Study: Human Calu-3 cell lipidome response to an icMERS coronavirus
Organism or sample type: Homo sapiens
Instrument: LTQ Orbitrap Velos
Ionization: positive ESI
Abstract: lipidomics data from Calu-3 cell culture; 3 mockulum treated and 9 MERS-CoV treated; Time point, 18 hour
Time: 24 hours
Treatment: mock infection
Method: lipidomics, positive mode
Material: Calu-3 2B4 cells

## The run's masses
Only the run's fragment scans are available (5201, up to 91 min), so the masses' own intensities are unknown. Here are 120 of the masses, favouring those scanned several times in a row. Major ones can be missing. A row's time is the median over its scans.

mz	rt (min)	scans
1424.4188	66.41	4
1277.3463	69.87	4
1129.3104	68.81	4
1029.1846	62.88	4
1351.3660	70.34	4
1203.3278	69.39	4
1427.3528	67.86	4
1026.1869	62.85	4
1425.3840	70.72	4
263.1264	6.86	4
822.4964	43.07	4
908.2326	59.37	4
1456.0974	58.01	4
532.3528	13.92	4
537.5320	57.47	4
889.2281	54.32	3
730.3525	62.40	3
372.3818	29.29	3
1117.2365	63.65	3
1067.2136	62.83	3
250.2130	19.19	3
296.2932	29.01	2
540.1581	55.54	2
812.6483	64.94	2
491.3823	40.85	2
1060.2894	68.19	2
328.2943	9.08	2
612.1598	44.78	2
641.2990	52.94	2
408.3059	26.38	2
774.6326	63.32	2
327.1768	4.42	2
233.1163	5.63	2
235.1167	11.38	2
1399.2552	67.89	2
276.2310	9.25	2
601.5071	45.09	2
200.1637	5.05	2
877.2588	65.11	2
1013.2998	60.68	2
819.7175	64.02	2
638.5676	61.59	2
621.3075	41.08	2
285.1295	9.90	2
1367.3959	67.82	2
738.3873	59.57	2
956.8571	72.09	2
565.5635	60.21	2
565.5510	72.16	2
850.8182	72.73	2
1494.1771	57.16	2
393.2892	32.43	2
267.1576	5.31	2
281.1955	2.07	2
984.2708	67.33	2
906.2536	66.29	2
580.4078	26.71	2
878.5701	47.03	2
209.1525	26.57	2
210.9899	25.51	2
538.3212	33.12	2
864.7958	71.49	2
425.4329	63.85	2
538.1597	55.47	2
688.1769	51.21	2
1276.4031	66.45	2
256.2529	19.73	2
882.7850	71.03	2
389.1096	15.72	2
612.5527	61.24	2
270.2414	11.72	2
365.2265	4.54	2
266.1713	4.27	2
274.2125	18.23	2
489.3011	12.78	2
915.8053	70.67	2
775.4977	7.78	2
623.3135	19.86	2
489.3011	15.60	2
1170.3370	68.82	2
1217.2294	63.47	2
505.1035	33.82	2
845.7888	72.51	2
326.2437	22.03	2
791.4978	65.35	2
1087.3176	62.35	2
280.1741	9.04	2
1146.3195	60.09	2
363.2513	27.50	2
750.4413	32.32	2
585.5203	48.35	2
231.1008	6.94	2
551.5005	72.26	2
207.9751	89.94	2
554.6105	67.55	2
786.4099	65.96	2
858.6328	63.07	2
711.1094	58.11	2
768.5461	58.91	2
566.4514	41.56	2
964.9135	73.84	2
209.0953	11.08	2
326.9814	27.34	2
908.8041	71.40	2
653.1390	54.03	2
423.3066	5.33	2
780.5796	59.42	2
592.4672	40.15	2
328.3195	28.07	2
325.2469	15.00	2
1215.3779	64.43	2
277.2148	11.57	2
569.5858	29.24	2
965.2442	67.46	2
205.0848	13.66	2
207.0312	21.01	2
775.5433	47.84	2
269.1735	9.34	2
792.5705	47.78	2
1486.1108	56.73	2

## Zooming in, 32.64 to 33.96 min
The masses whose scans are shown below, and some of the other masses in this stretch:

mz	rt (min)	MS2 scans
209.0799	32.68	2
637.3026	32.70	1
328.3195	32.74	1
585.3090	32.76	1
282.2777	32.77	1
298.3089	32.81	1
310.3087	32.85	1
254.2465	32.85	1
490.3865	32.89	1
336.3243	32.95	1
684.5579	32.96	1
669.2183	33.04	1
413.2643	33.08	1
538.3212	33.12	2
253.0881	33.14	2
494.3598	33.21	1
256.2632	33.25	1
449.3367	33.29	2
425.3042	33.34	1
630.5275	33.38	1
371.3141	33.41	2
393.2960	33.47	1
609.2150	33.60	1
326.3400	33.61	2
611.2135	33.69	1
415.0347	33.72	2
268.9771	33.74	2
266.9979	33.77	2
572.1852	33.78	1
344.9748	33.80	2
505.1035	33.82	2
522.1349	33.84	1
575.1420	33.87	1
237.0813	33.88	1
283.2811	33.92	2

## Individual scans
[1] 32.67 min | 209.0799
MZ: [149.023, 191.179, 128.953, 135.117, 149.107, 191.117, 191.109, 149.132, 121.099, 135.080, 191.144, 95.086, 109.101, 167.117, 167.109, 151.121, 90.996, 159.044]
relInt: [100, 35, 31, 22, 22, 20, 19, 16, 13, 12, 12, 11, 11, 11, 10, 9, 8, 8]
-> Best ion formula, uncertain: C11H13O4+.

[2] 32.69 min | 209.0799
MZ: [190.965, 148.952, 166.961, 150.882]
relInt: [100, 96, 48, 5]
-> Best ion formula, uncertain: C11H13O4+. This scan alone may not settle the call. Some main peaks are unassigned, so the spectrum may be mixed.

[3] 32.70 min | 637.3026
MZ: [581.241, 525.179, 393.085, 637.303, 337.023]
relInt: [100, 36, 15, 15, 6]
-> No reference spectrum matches. Candidate ion formulas, none certain: C29H49O15+, score 0.89. Top candidate: [M+H]+ of C29H48O15. Assuming C29H49O15+: fragment formulas: 581.241 C25H41O15+, 525.179 C21H33O15+, 393.085 C11H21O15+. Losses from the precursor: C4H8 to 581.241.

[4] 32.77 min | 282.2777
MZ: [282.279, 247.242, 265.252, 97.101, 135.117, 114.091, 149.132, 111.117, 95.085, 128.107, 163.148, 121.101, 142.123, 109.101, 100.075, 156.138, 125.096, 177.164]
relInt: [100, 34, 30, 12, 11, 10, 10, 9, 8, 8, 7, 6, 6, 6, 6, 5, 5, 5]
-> C18H35NO, seen as [M+H]+: FA 18:1 amide. The chain is known only by its carbons and double bonds.
Fragment ions: 95.085 C7H11+ | 97.101 C7H13+ | 100.075 C5H10NO+ | 109.101 C8H13+ | 111.117 C8H15+ | 114.091 C6H12NO+ | 121.101 C9H13+ | 125.096 C8H13O+ | 128.107 C7H14NO+ | 135.117 C10H15+ | 142.123 C8H16NO+ | 149.132 C11H17+ | 156.138 C9H18NO+ | 247.242 C18H31+ loss of H2O + NH3 | 265.252 C18H33O+ loss of NH3 | 282.279 C18H36NO+ precursor

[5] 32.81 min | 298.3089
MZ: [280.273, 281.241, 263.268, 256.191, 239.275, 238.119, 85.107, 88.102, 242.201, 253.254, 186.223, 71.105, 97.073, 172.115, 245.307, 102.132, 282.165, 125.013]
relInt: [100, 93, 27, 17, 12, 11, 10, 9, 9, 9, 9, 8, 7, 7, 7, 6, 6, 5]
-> Best ion formula, uncertain: C19H40NO+.

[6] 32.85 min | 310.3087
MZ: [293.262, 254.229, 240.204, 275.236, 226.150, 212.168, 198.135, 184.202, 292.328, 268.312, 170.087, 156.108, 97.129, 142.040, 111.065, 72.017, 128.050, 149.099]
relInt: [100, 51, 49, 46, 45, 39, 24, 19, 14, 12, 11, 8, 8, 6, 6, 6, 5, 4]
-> Best ion formula, uncertain: C20H40NO+. This scan alone may not settle the call. Some main peaks are unassigned, so the spectrum may be mixed.

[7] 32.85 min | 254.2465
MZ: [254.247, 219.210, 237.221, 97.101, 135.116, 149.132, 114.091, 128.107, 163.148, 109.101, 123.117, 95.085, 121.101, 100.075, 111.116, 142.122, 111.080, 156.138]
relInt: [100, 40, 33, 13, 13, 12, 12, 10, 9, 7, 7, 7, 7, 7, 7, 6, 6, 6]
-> Likely formula C16H31NO ([M+H]+, ion C16H32NO+). Estimated probability 0.91. Likely class: Fatty Acyls.
Fragment ions: 95.085 C7H11+ | 97.101 C7H13+ | 100.075 C5H10NO+ | 109.101 C8H13+ | 111.080 C7H11O+ | 111.116 C8H15+ | 114.091 C6H12NO+ | 121.101 C9H13+ | 123.117 C9H15+ | 128.107 C7H14NO+ | 135.116 C10H15+ | 142.122 C8H16NO+ | 156.138 C9H18NO+ loss of C7H14 | 219.210 C16H27+ loss of H2O + NH3 | 237.221 C16H29O+ loss of NH3 | 254.247 C16H32NO+ precursor

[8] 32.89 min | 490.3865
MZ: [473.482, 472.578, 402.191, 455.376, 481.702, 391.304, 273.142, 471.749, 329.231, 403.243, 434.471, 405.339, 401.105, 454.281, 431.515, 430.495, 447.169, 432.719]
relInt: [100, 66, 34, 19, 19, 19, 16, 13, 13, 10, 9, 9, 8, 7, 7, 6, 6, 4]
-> Best ion formula, uncertain: C30H52NO4+. Some main peaks are unassigned, so the spectrum may be mixed.

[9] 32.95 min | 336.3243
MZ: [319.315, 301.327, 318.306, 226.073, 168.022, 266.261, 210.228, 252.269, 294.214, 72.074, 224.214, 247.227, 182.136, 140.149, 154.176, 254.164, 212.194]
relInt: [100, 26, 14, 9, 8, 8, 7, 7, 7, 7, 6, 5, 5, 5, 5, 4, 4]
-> Best ion formula, uncertain: C22H42NO+. This scan alone may not settle the call.

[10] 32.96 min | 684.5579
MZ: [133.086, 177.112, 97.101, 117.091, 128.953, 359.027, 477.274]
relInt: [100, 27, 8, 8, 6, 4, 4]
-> Tentatively CCCCCCCCCCCCCCCCCCOCCOCCOCCOCCOCCOCCOCCOCCOCCO or a related isomer (C36H74O10, [M+NH4]+). Estimated probability 0.61.
Fragment ions: 97.101 C7H13+ | 117.091 C6H13O2+

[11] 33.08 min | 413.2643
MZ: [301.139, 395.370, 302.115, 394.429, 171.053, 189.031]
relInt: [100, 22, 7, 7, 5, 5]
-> Best ion formula, uncertain: C24H38NaO4+.

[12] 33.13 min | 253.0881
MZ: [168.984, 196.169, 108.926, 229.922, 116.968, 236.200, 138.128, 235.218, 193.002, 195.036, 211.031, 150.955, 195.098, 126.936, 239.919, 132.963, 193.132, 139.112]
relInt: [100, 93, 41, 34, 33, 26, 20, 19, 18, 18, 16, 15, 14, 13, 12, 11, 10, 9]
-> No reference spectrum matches. Formula: undetermined. Low-mass fragments fit 139.112 C9H15O+.

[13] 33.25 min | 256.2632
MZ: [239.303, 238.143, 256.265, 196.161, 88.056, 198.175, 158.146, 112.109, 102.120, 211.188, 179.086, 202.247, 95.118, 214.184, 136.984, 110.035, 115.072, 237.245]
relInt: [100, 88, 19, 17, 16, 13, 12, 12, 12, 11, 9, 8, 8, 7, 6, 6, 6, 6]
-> Best ion formula, uncertain: C16H34NO+. This scan alone may not settle the call. Some main peaks are unassigned, so the spectrum may be mixed.

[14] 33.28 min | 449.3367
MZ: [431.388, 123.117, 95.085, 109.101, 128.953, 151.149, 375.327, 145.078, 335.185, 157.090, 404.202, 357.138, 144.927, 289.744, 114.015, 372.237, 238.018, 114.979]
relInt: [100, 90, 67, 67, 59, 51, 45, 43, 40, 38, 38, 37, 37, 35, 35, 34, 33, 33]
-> Best ion formula, uncertain: C26H45N2O4+. This scan alone may not settle the call.

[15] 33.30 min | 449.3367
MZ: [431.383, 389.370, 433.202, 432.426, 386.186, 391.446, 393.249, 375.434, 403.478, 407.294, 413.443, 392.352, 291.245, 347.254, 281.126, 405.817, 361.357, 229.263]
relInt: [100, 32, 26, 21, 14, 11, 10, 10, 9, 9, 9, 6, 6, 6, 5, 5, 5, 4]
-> Best ion formula, uncertain: C26H45N2O4+. This scan alone may not settle the call. Some main peaks are unassigned, so the spectrum may be mixed.

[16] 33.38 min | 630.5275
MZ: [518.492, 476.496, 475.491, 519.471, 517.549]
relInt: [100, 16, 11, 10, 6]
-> Reads as inorganic or metal-containing ion. This scan alone may not settle the call. Estimated probability 0.78.

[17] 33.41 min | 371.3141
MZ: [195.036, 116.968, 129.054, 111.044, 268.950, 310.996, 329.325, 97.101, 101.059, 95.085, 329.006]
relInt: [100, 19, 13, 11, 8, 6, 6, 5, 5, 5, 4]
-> Ion formula C22H43O4+; adduct and structure open. This scan alone may not settle the call. Some main peaks are unassigned, so the spectrum may be mixed.

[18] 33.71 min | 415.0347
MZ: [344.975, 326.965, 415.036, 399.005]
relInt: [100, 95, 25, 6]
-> Reads as inorganic or metal-containing ion. Estimated probability 0.80.

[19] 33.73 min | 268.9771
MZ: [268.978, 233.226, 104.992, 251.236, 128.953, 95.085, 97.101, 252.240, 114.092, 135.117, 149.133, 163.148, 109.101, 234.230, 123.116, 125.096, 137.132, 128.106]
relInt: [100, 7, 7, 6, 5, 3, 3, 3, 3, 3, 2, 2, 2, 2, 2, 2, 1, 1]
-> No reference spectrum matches. Formula: undetermined.

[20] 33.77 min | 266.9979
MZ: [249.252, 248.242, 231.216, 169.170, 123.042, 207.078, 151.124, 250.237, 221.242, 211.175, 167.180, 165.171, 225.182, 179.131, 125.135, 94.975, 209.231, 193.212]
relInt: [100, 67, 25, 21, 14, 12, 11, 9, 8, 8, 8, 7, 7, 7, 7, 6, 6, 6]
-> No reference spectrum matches. Formula: undetermined.

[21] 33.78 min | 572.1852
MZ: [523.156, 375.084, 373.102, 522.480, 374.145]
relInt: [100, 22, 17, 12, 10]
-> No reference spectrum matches. Candidate ion formulas, none certain: C28H34N3O6S2+, score 0.15.

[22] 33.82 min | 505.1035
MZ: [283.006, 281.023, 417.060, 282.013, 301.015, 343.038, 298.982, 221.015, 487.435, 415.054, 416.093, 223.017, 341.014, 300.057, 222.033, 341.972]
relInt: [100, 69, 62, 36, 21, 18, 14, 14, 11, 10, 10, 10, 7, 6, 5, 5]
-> Reads as siloxane background ion. This scan alone may not settle the call. Estimated probability 0.93.

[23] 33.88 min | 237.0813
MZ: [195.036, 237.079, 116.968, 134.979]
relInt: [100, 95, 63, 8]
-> Reads as inorganic or metal-containing ion. Estimated probability 0.93.

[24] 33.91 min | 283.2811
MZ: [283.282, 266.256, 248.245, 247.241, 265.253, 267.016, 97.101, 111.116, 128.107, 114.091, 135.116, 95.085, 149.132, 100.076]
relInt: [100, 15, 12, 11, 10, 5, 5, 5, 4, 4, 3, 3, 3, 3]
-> Ion formula C18H36NO+; adduct and structure open. The selected precursor is its M+1 isotope peak. Estimated probability 0.96.

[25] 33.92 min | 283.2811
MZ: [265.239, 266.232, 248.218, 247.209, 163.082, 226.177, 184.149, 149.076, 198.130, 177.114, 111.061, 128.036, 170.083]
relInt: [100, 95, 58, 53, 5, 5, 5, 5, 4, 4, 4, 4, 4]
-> Best ion formula, uncertain: C18H36NO+. The selected precursor is its M+1 isotope peak.

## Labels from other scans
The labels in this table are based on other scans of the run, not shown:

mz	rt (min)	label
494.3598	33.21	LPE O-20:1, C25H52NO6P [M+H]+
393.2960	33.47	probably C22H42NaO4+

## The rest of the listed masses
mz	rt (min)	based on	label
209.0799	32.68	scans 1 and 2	tentatively C11H13O4+
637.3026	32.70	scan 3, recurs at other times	unknown (perhaps background, or a peak's tail)
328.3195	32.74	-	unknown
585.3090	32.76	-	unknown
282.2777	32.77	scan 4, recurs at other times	putatively FA 18:1 amide, C18H35NO [M+H]+, usually a lab contaminant (perhaps background, or a peak's tail)
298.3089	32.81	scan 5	tentatively C19H40NO+
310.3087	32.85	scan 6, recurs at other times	tentatively C20H40NO+ (the spectrum may be mixed) (perhaps background, or a peak's tail)
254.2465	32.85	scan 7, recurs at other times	probably C16H31NO [M+H]+ (perhaps background, or a peak's tail)
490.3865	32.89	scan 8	tentatively C30H52NO4+ (the spectrum may be mixed)
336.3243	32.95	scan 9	tentatively C22H42NO+
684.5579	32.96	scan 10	tentatively CCCCCCCCCCCCCCCCCCOCCOCCOCCOCCOCCOCCOCCOCCOCCO or an isomer, C36H74O10 [M+NH4]+, usually a lab contaminant
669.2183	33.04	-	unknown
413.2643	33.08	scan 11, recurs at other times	tentatively C24H38NaO4+ (perhaps background, or a peak's tail)
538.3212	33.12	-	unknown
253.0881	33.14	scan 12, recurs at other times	unknown (perhaps background, or a peak's tail)
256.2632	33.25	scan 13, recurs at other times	tentatively C16H34NO+ (the spectrum may be mixed) (perhaps background, or a peak's tail)
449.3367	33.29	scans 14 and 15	tentatively C26H45N2O4+
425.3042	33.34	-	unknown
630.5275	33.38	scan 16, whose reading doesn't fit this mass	unknown
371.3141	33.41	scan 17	probably C22H43O4+ (the spectrum may be mixed)
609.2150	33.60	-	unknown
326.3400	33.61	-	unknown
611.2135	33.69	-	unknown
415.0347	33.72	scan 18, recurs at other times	probably an inorganic or metal-containing ion (perhaps background, or a peak's tail)
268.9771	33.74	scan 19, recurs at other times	unknown (perhaps background, or a peak's tail)
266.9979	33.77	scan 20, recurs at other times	unknown (perhaps background, or a peak's tail)
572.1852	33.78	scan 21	unknown
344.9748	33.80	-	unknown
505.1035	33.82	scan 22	probably a siloxane background ion
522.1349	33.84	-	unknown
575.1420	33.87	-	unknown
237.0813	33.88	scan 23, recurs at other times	probably an inorganic or metal-containing ion (perhaps background, or a peak's tail)
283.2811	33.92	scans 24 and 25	perhaps an isotope peak of C18H36NO+